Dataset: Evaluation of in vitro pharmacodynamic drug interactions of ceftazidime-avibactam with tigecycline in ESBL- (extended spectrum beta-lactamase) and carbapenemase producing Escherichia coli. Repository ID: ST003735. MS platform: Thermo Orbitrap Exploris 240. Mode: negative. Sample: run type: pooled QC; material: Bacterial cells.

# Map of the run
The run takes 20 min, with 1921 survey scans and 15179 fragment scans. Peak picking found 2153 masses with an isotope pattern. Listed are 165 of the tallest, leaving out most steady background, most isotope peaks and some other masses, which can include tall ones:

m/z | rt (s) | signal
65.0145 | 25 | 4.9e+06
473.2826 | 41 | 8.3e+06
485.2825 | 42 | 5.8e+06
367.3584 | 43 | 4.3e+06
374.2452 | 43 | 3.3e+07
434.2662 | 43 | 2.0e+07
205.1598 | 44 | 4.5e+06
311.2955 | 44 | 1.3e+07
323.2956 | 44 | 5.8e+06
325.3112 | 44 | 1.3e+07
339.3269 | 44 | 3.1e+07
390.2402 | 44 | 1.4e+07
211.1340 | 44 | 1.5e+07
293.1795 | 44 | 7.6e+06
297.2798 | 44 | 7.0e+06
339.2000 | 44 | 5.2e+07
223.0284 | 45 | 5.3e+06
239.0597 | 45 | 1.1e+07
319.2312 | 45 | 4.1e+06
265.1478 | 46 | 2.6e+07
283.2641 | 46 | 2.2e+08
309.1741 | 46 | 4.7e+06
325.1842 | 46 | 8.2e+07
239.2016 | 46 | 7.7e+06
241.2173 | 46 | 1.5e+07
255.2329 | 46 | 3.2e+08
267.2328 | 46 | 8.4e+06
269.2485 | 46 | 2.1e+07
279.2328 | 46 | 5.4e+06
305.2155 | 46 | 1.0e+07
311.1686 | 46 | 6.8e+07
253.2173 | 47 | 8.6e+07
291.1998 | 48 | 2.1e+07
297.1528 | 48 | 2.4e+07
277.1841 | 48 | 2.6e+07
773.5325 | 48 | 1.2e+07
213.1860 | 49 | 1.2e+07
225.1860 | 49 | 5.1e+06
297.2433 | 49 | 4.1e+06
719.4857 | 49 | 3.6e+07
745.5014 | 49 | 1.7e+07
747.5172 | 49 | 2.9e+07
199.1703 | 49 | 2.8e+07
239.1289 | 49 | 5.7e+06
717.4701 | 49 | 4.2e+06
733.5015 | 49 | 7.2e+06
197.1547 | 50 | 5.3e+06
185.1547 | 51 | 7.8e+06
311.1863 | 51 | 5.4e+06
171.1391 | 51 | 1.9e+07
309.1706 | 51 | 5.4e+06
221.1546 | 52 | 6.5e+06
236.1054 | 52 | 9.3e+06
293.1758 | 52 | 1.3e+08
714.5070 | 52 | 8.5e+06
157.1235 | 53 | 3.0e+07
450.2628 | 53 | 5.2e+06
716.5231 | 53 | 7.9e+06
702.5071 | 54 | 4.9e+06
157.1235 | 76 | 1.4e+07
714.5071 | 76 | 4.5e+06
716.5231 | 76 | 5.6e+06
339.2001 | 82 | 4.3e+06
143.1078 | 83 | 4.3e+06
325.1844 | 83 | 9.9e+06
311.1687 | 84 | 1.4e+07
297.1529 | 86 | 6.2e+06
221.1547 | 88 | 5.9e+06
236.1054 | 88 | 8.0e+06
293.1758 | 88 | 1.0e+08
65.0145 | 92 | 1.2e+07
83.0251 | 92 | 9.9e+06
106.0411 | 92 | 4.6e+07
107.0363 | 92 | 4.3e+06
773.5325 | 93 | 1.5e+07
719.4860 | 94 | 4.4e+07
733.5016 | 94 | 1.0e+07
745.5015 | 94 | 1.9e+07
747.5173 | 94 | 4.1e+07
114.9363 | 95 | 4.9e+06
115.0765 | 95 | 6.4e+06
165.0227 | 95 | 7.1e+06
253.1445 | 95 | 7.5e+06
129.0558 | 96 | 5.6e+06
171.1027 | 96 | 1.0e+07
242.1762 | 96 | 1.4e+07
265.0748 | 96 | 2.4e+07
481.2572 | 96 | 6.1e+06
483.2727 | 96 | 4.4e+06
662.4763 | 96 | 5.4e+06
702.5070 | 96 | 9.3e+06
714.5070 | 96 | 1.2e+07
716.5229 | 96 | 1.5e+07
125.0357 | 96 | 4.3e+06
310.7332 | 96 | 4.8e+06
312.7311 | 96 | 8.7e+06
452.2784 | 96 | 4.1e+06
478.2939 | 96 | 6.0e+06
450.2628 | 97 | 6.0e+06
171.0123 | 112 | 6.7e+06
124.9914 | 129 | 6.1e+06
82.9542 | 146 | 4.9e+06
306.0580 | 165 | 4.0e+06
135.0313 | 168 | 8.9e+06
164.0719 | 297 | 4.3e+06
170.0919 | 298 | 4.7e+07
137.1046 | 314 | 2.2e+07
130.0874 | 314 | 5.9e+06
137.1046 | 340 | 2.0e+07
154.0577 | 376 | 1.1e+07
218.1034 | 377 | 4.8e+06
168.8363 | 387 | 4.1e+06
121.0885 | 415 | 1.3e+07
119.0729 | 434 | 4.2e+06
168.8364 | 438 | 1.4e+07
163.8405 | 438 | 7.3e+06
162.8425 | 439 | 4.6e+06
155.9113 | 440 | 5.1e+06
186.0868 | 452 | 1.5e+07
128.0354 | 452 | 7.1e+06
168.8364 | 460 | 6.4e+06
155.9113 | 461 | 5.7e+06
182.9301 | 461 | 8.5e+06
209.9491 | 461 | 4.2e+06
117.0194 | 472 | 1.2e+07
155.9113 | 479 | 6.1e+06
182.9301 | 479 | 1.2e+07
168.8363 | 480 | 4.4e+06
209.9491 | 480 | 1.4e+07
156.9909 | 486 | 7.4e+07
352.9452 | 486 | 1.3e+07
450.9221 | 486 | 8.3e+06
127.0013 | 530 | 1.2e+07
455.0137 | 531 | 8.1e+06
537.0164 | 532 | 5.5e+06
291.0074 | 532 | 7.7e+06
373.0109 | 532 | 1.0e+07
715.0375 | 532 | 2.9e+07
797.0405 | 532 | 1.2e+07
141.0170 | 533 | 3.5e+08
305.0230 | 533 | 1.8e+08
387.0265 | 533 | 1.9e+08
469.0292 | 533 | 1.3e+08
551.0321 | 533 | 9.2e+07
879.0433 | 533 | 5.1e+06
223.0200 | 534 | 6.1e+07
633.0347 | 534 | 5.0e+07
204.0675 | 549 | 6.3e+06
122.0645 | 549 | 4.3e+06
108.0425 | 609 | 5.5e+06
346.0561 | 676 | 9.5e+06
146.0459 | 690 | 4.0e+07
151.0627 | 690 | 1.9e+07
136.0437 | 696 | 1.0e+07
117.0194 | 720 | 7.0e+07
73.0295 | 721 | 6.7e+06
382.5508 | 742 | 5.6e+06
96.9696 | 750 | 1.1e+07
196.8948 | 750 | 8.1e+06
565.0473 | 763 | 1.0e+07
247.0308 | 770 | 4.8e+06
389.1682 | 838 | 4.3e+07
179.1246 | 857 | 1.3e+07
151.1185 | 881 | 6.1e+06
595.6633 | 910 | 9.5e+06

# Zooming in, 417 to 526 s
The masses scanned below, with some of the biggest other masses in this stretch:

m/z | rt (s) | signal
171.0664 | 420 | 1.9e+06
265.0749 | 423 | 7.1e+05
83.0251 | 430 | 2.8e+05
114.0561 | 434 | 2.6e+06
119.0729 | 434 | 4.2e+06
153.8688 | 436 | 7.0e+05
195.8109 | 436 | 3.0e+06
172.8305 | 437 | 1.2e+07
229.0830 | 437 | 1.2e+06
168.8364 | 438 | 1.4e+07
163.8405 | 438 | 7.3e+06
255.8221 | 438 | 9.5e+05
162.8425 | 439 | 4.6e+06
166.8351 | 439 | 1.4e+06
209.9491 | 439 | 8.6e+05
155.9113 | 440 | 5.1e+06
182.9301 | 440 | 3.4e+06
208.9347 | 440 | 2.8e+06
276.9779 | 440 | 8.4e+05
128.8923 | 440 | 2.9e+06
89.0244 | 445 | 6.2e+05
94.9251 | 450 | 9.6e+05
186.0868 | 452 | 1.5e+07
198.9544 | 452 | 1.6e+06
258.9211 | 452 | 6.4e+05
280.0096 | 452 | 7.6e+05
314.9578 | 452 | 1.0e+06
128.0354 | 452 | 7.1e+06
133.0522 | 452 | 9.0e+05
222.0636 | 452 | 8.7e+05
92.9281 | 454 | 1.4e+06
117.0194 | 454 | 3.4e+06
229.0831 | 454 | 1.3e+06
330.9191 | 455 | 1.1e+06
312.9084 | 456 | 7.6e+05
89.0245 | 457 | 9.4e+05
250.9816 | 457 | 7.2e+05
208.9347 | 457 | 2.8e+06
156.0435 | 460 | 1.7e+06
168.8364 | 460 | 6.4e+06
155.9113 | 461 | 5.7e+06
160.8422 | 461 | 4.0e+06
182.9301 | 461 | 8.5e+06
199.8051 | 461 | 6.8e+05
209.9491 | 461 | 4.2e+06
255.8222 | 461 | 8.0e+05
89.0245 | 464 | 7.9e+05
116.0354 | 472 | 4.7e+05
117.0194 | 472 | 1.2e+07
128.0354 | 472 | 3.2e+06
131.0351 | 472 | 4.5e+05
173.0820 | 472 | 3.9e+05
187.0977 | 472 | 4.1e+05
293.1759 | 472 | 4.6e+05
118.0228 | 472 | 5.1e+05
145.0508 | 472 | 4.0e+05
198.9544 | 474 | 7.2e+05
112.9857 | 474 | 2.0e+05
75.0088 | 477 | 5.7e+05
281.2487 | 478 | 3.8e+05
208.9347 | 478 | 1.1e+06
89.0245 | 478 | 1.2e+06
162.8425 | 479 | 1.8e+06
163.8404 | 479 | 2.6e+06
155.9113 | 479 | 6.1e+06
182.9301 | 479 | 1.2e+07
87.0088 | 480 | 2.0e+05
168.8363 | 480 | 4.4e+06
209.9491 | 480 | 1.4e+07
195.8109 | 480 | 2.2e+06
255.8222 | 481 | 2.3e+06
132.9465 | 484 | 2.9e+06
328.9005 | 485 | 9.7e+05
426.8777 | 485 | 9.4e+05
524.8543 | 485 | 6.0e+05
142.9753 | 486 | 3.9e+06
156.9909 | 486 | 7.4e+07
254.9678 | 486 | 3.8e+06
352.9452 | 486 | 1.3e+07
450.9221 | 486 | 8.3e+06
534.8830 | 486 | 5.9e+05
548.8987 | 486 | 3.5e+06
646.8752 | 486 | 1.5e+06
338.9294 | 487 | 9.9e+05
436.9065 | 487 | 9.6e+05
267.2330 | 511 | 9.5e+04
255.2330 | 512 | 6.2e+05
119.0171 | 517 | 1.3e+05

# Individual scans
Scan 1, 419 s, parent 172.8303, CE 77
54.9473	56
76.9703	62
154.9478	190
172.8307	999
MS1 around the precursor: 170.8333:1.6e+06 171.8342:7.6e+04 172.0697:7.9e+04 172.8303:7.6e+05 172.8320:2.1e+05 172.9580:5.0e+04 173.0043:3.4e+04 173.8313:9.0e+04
Likely inorganic or metal-containing ion. Estimated probability 0.80.

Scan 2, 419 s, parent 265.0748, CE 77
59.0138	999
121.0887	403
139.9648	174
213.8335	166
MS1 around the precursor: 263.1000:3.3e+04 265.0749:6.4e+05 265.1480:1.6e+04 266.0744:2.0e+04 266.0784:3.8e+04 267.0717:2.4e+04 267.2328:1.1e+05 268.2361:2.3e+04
Likely formula C10H18O6S ([M-H]-, ion C10H17O6S-). A better scan would help confirm this. Estimated probability 0.80.
Annotated peaks: m/z 59.0138 C2H3O2-

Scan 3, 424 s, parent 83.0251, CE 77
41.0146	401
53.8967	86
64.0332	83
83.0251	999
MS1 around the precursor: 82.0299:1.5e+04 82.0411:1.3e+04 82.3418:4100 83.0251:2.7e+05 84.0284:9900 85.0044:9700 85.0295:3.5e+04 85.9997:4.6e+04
The ion is C3H3N2O-. Estimated probability 1.00.
Possible structures for C3H4N2O [M-H]- (probability): 1,3-Dihydroimidazol-2-one, O=c1[nH]cc[nH]1 0.28 | Cyanoacetamide, N#CCC(N)=O 0.05 | 4H-1,3-oxazol-5-imine, N=C1CN=CO1 0.05 | other 0.62

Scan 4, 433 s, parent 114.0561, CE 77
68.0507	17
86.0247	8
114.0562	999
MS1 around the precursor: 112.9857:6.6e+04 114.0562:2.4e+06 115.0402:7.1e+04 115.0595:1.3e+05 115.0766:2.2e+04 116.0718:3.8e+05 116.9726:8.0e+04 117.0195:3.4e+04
The ion is C5H8NO2-. Estimated probability 1.00.
Annotated peaks: m/z 68.0507 C4H6N- (CH2O2 lost) | m/z 86.0247 C3H4NO2- (C2H4 lost) | m/z 114.0562 C5H8NO2- precursor

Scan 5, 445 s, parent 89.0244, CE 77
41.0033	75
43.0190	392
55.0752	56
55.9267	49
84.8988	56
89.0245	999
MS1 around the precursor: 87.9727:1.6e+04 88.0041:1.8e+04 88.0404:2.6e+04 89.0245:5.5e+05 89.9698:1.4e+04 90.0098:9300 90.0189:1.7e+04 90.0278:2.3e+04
The ion is C3H5O3-. Estimated probability 1.00.
Annotated peaks: m/z 41.0033 C2HO- (CH4O2 lost) | m/z 43.0190 C2H3O- (CH2O2 lost) | m/z 89.0245 C3H5O3- precursor

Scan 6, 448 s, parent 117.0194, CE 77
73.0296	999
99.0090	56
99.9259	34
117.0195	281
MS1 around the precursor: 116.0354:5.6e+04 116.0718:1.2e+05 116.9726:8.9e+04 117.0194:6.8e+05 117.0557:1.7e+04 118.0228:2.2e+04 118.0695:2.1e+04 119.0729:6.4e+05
Likely formula C4H6O4 ([M-H]-, ion C4H5O4-). Estimated probability 0.96.
Possible structures for C4H6O4 [M-H]- (probability): Succinic acid, O=C(O)CCC(=O)O 0.37 | other 0.63
Annotated peaks: m/z 73.0296 C3H5O2- (CO2 lost) | m/z 99.0090 C4H3O3- (H2O lost) | m/z 117.0195 C4H5O4- precursor

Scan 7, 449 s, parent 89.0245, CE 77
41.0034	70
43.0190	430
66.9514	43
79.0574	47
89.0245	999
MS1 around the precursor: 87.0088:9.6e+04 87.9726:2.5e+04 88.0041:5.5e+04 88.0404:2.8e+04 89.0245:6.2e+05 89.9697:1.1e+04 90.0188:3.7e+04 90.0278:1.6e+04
The ion is C3H5O3-. Estimated probability 1.00.
Annotated peaks: m/z 41.0034 C2HO- (CH4O2 lost) | m/z 43.0190 C2H3O- (CH2O2 lost) | m/z 89.0245 C3H5O3- precursor

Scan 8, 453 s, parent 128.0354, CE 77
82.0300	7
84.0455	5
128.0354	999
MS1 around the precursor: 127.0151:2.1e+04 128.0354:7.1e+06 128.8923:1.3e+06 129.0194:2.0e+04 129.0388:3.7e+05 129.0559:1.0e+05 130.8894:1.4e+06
The ion is C5H6NO3-. Estimated probability 1.00.
Annotated peaks: m/z 82.0300 C4H4NO- (CH2O2 lost) | m/z 84.0455 C4H6NO- (CO2 lost) | m/z 128.0354 C5H6NO3- precursor

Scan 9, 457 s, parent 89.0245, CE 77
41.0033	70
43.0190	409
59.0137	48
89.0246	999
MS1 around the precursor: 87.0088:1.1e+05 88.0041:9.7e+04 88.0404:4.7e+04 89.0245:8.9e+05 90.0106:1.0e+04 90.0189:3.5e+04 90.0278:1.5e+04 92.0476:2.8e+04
The ion is C3H5O3-. Estimated probability 1.00.
Annotated peaks: m/z 41.0033 C2HO- (CH4O2 lost) | m/z 43.0190 C2H3O- (CH2O2 lost) | m/z 59.0137 C2H3O2- (CH2O lost) | m/z 89.0246 C3H5O3- precursor

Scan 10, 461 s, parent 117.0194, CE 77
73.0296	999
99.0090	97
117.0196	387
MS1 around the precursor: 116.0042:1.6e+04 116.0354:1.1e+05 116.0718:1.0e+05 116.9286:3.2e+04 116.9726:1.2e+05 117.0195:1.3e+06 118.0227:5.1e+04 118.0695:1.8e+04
Likely formula C4H6O4 ([M-H]-, ion C4H5O4-). Estimated probability 0.96.
Possible structures for C4H6O4 [M-H]- (probability): Succinic acid, O=C(O)CCC(=O)O 0.36 | other 0.64
Annotated peaks: m/z 73.0296 C3H5O2- (CO2 lost) | m/z 99.0090 C4H3O3- (H2O lost) | m/z 117.0196 C4H5O4- precursor

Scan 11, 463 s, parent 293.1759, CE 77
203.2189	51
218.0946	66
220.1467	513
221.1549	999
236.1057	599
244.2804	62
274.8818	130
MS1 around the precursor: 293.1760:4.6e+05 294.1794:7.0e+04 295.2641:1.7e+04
Level 4: C17H25O4-.
Annotated peaks: m/z 220.1467 C14H20O2-• | m/z 221.1549 C14H21O2- (C3H4O2 lost) | m/z 236.1057 C13H16O4-•

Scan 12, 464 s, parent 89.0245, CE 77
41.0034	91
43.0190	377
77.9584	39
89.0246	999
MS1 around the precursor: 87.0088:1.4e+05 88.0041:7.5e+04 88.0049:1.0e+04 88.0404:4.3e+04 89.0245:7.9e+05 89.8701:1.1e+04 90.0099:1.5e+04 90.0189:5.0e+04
The ion is C3H5O3-. Estimated probability 1.00.
Annotated peaks: m/z 41.0034 C2HO- (CH4O2 lost) | m/z 43.0190 C2H3O- (CH2O2 lost) | m/z 89.0246 C3H5O3- precursor

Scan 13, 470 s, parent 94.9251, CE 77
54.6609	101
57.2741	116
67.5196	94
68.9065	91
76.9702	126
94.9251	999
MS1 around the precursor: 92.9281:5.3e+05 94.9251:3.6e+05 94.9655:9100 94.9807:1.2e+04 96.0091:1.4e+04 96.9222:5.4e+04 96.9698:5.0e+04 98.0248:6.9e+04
Likely inorganic or metal-containing ion. A better scan would help confirm this. Estimated probability 0.78.

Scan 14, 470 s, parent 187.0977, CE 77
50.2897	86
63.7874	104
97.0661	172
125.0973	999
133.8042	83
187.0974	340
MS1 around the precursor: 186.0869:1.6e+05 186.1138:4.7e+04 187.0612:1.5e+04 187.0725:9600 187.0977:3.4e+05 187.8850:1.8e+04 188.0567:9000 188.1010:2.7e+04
[M-H]- of C9H16O4: Azelaic acid, O=C(O)CCCCCCCC(=O)O. Estimated probability 0.91.
Possible structures for C9H16O4 [M-H]- (probability): Azelaic acid, O=C(O)CCCCCCCC(=O)O 0.91 | other 0.09
Annotated peaks: m/z 97.0661 C6H9O- (C3H6O3 lost) | m/z 125.0973 C8H13O- (CH2O3 lost) | m/z 187.0974 C9H15O4- precursor

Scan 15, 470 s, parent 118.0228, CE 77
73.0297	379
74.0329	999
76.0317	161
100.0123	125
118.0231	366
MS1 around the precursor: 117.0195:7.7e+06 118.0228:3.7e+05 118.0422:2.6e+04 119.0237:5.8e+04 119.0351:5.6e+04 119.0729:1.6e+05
The ion is C4H5O4-. What was isolated is the M+1 isotope of that ion.

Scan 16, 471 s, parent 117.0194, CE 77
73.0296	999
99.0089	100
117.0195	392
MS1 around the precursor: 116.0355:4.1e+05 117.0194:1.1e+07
Tentatively Succinic acid, O=C(O)CCC(=O)O or a related isomer (C4H6O4, [M-H]-). Estimated probability 0.62.
Possible structures for C4H6O4 [M-H]- (probability): Succinic acid, O=C(O)CCC(=O)O 0.47 | other 0.53
Annotated peaks: m/z 73.0296 C3H5O2- (CO2 lost) | m/z 99.0089 C4H3O3- (H2O lost) | m/z 117.0195 C4H5O4- precursor

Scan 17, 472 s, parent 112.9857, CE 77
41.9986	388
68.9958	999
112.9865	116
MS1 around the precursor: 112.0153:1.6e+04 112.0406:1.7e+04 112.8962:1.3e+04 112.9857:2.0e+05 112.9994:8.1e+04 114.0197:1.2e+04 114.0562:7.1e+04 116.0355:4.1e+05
Tentatively Trifluoroacetic acid, O=C(O)C(F)(F)F (C2HF3O2, [M-H]-). Estimated probability 0.63.
Possible structures for C2HF3O2 [M-H]- (probability): Trifluoroacetic acid, O=C(O)C(F)(F)F 0.63 | other 0.37
Annotated peaks: m/z 68.9958 CF3- (CO2 lost) | m/z 112.9865 C2F3O2- precursor

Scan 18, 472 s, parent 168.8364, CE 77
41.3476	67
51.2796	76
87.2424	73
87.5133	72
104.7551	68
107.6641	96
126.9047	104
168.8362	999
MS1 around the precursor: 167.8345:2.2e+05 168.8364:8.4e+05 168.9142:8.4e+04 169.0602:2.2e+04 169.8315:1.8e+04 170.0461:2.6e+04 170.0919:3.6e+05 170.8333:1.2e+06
Likely inorganic or metal-containing ion. A better scan would help confirm this. Estimated probability 0.77.

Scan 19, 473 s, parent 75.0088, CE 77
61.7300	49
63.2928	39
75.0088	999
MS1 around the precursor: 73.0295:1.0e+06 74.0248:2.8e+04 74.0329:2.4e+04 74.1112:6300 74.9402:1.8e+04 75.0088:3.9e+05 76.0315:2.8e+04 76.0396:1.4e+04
The ion is C2H3O3-. A better scan would help confirm this.

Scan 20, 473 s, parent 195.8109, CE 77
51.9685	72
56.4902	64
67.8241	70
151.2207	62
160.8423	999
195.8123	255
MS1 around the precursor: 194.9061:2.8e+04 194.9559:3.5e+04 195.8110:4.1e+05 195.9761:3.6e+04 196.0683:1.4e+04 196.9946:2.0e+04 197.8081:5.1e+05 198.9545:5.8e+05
Likely inorganic or metal-containing ion. A better scan would help confirm this. Estimated probability 0.76.

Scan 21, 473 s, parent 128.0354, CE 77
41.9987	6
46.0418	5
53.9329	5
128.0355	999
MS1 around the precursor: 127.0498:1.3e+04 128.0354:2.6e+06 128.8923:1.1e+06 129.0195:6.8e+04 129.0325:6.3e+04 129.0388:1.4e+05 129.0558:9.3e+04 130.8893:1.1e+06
The ion is C5H6NO3-. Estimated probability 0.92.
Annotated peaks: m/z 41.9987 CNO- (C4H6O2 lost) | m/z 128.0355 C5H6NO3- precursor

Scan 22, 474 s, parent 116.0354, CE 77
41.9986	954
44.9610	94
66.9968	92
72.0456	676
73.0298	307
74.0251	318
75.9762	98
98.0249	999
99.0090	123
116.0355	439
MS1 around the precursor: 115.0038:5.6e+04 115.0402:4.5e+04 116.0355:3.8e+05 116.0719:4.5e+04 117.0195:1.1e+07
The ion is C4H6NO3-. Estimated probability 1.00.
Annotated peaks: m/z 41.9986 CNO- (C3H6O2 lost) | m/z 72.0456 C3H6NO- (CO2 lost) | m/z 73.0298 C3H5O2- (HNCO lost) | m/z 74.0251 C2H4NO2- (C2H2O lost) | m/z 98.0249 C4H4NO2- (H2O lost) | m/z 99.0090 C4H3O3- (NH3 lost) | m/z 116.0355 C4H6NO3- precursor

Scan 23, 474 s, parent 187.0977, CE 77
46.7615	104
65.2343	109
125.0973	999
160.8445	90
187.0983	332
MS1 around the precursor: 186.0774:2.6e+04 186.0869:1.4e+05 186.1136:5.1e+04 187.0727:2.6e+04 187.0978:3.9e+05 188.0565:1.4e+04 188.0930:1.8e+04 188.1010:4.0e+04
Tentatively Azelaic acid, O=C(O)CCCCCCCC(=O)O (C9H16O4, [M-H]-). A better scan would help confirm this. Estimated probability 0.57.
Possible structures for C9H16O4 [M-H]- (probability): Azelaic acid, O=C(O)CCCCCCCC(=O)O 0.57 | other 0.43
Annotated peaks: m/z 125.0973 C8H13O- (CH2O3 lost) | m/z 187.0983 C9H15O4- precursor

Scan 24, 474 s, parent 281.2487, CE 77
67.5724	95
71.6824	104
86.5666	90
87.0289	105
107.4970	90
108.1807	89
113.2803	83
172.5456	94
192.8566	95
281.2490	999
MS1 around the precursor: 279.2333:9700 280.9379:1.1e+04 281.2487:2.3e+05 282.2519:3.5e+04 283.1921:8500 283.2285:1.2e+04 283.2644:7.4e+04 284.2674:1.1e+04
The ion is C18H33O2-. A better scan would help confirm this.

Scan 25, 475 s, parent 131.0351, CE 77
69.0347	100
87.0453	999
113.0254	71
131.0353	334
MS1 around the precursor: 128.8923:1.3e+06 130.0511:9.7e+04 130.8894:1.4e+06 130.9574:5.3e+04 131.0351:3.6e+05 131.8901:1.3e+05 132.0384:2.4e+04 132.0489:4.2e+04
Tentatively Glutaric acid, O=C(O)CCCC(=O)O (C5H8O4, [M-H]-). Estimated probability 0.53. The spectrum may be mixed.
Possible structures for C5H8O4 [M-H]- (probability): Glutaric acid, O=C(O)CCCC(=O)O 0.53 | Methylsuccinic acid, CC(CC(=O)O)C(=O)O 0.04 | 2-hydroxy-2-methyl-3-oxobutanoic acid, CC(=O)C(C)(O)C(=O)O 0.03 | other 0.40
Annotated peaks: m/z 69.0347 C4H5O- (CH2O3 lost) | m/z 87.0453 C4H7O2- (CO2 lost) | m/z 131.0353 C5H7O4- precursor

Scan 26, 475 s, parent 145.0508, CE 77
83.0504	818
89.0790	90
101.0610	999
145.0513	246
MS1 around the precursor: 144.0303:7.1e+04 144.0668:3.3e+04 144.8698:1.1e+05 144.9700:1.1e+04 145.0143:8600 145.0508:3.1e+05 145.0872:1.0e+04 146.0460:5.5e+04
The ion is C6H9O4-. Estimated probability 1.00.
Annotated peaks: m/z 83.0504 C5H7O- (CH2O3 lost) | m/z 101.0610 C5H9O2- (CO2 lost) | m/z 145.0513 C6H9O4- precursor

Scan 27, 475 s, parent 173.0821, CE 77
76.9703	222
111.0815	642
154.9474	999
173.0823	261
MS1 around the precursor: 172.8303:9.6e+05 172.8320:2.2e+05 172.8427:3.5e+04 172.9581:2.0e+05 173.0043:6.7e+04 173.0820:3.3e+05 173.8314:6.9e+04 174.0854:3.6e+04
Likely formula C8H14O4 ([M-H]-, ion C8H13O4-). The spectrum may be mixed.

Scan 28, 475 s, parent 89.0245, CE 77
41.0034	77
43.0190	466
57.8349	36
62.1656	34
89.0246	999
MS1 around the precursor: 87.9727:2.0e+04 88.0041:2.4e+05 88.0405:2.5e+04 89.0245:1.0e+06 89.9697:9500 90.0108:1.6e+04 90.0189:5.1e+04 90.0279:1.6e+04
The ion is C3H5O3-. Estimated probability 1.00.
Annotated peaks: m/z 41.0034 C2HO- (CH4O2 lost) | m/z 43.0190 C2H3O- (CH2O2 lost) | m/z 89.0246 C3H5O3- precursor

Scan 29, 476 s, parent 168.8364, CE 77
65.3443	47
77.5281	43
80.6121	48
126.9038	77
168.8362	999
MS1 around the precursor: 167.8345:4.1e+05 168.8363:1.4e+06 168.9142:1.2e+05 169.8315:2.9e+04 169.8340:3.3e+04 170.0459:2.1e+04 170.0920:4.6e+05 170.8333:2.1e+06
Likely inorganic or metal-containing ion. A better scan would help confirm this. Estimated probability 0.77.

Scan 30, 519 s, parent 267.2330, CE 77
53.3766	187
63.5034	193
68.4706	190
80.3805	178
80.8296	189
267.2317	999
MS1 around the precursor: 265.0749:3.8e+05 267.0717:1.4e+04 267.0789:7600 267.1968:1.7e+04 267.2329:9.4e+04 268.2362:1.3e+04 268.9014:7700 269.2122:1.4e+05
The ion is C17H31O2-. A better scan would help confirm this.

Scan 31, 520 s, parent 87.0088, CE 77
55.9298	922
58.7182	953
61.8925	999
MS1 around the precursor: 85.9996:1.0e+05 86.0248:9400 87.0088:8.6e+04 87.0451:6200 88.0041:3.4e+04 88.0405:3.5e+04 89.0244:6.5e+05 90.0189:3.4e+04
The ion is C3H3O3-. A better scan would help confirm this. Much of the strong signal is not assigned to this ion.

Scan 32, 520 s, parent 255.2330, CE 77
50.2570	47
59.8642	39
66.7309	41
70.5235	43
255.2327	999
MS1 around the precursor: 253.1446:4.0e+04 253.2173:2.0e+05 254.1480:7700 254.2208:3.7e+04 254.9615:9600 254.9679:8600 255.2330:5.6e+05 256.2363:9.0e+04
The ion is C16H31O2-. A better scan would help confirm this.

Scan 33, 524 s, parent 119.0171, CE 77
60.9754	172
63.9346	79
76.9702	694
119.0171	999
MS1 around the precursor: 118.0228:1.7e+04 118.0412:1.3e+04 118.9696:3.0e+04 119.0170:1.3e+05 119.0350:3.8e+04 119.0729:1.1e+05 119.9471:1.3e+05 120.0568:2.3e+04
The ion is C4H7O2S-. A better scan would help confirm this. Estimated probability 0.94. The spectrum may be mixed.
Annotated peaks: m/z 60.9754 CHOS- (C3H6O lost) | m/z 76.9702 CHO2S- (C3H6 lost) | m/z 119.0171 C4H7O2S- precursor

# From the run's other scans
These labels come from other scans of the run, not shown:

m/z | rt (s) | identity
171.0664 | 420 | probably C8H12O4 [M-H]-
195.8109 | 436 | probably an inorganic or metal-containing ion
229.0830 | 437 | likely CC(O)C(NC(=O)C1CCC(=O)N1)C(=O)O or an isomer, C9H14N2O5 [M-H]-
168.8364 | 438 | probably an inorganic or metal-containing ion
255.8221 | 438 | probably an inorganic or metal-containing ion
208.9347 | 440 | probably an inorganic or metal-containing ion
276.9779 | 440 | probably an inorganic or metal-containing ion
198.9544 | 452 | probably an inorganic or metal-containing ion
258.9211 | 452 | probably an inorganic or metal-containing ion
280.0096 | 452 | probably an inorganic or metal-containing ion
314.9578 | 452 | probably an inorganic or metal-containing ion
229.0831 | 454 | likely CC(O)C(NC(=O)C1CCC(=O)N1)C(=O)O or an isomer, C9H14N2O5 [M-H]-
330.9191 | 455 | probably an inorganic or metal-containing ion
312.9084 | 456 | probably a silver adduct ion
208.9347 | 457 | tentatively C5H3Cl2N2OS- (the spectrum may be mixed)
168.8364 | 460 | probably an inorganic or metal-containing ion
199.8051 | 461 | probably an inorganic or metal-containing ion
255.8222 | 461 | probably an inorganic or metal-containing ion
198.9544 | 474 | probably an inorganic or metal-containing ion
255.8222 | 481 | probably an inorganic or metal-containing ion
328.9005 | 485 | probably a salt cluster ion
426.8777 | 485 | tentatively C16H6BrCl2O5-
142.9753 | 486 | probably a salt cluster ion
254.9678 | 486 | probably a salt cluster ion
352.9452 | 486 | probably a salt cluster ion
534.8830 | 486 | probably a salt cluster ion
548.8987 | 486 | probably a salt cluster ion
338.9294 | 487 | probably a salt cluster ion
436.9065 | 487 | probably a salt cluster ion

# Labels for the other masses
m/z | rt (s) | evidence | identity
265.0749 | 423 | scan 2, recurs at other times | probably C10H18O6S [M-H]- (perhaps background, or a peak's tail)
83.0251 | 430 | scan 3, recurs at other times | C3H3N2O- (perhaps background, or a peak's tail)
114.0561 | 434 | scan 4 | C5H8NO2-
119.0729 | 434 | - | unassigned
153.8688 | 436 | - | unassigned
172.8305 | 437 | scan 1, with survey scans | probably an isotope peak of 170.8333
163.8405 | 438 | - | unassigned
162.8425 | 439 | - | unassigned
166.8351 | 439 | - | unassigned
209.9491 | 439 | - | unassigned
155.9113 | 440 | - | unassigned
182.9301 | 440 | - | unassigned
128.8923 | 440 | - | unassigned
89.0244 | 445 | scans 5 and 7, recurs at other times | C3H5O3- (perhaps background, or a peak's tail)
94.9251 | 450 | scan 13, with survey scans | probably an isotope peak of 92.9281
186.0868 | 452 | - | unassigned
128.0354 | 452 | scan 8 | C5H6NO3-
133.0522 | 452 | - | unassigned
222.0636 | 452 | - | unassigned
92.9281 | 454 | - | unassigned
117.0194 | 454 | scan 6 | probably C4H6O4 [M-H]-
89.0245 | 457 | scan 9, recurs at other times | C3H5O3- (perhaps background, or a peak's tail)
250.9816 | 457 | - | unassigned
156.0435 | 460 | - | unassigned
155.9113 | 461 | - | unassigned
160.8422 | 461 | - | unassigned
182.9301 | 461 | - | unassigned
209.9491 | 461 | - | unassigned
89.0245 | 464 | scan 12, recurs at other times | C3H5O3- (perhaps background, or a peak's tail)
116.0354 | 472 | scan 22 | C4H6NO3-
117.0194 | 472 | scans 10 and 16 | tentatively Succinic acid or an isomer, C4H6O4 [M-H]-
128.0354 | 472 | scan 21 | C5H6NO3-
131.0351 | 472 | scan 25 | tentatively Glutaric acid, C5H8O4 [M-H]- (the spectrum may be mixed)
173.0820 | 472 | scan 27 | probably C8H14O4 [M-H]- (the spectrum may be mixed)
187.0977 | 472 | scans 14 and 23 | Azelaic acid, C9H16O4 [M-H]-
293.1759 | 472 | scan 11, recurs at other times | C17H25O4- (perhaps background, or a peak's tail)
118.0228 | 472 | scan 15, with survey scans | probably an isotope peak of 117.0194
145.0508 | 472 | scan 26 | C6H9O4-
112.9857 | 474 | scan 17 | tentatively Trifluoroacetic acid, C2HF3O2 [M-H]-, usually a lab contaminant
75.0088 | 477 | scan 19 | probably C2H3O3-
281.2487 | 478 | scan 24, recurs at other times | probably C18H33O2- (perhaps background, or a peak's tail)
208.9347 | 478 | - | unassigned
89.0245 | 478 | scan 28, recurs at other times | C3H5O3- (perhaps background, or a peak's tail)
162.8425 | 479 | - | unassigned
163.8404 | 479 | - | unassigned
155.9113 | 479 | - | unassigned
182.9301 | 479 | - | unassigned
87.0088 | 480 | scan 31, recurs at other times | probably C3H3O3- (the spectrum may be mixed) (perhaps background, or a peak's tail)
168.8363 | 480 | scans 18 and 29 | probably an inorganic or metal-containing ion
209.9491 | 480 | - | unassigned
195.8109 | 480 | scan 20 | probably an inorganic or metal-containing ion
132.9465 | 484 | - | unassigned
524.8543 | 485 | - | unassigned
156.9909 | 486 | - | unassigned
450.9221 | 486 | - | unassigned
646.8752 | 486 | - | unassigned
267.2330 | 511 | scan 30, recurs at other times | probably C17H31O2- (perhaps background, or a peak's tail)
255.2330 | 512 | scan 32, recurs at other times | probably C16H31O2- (perhaps background, or a peak's tail)
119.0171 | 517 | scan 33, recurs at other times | probably C4H7O2S- (the spectrum may be mixed) (perhaps background, or a peak's tail)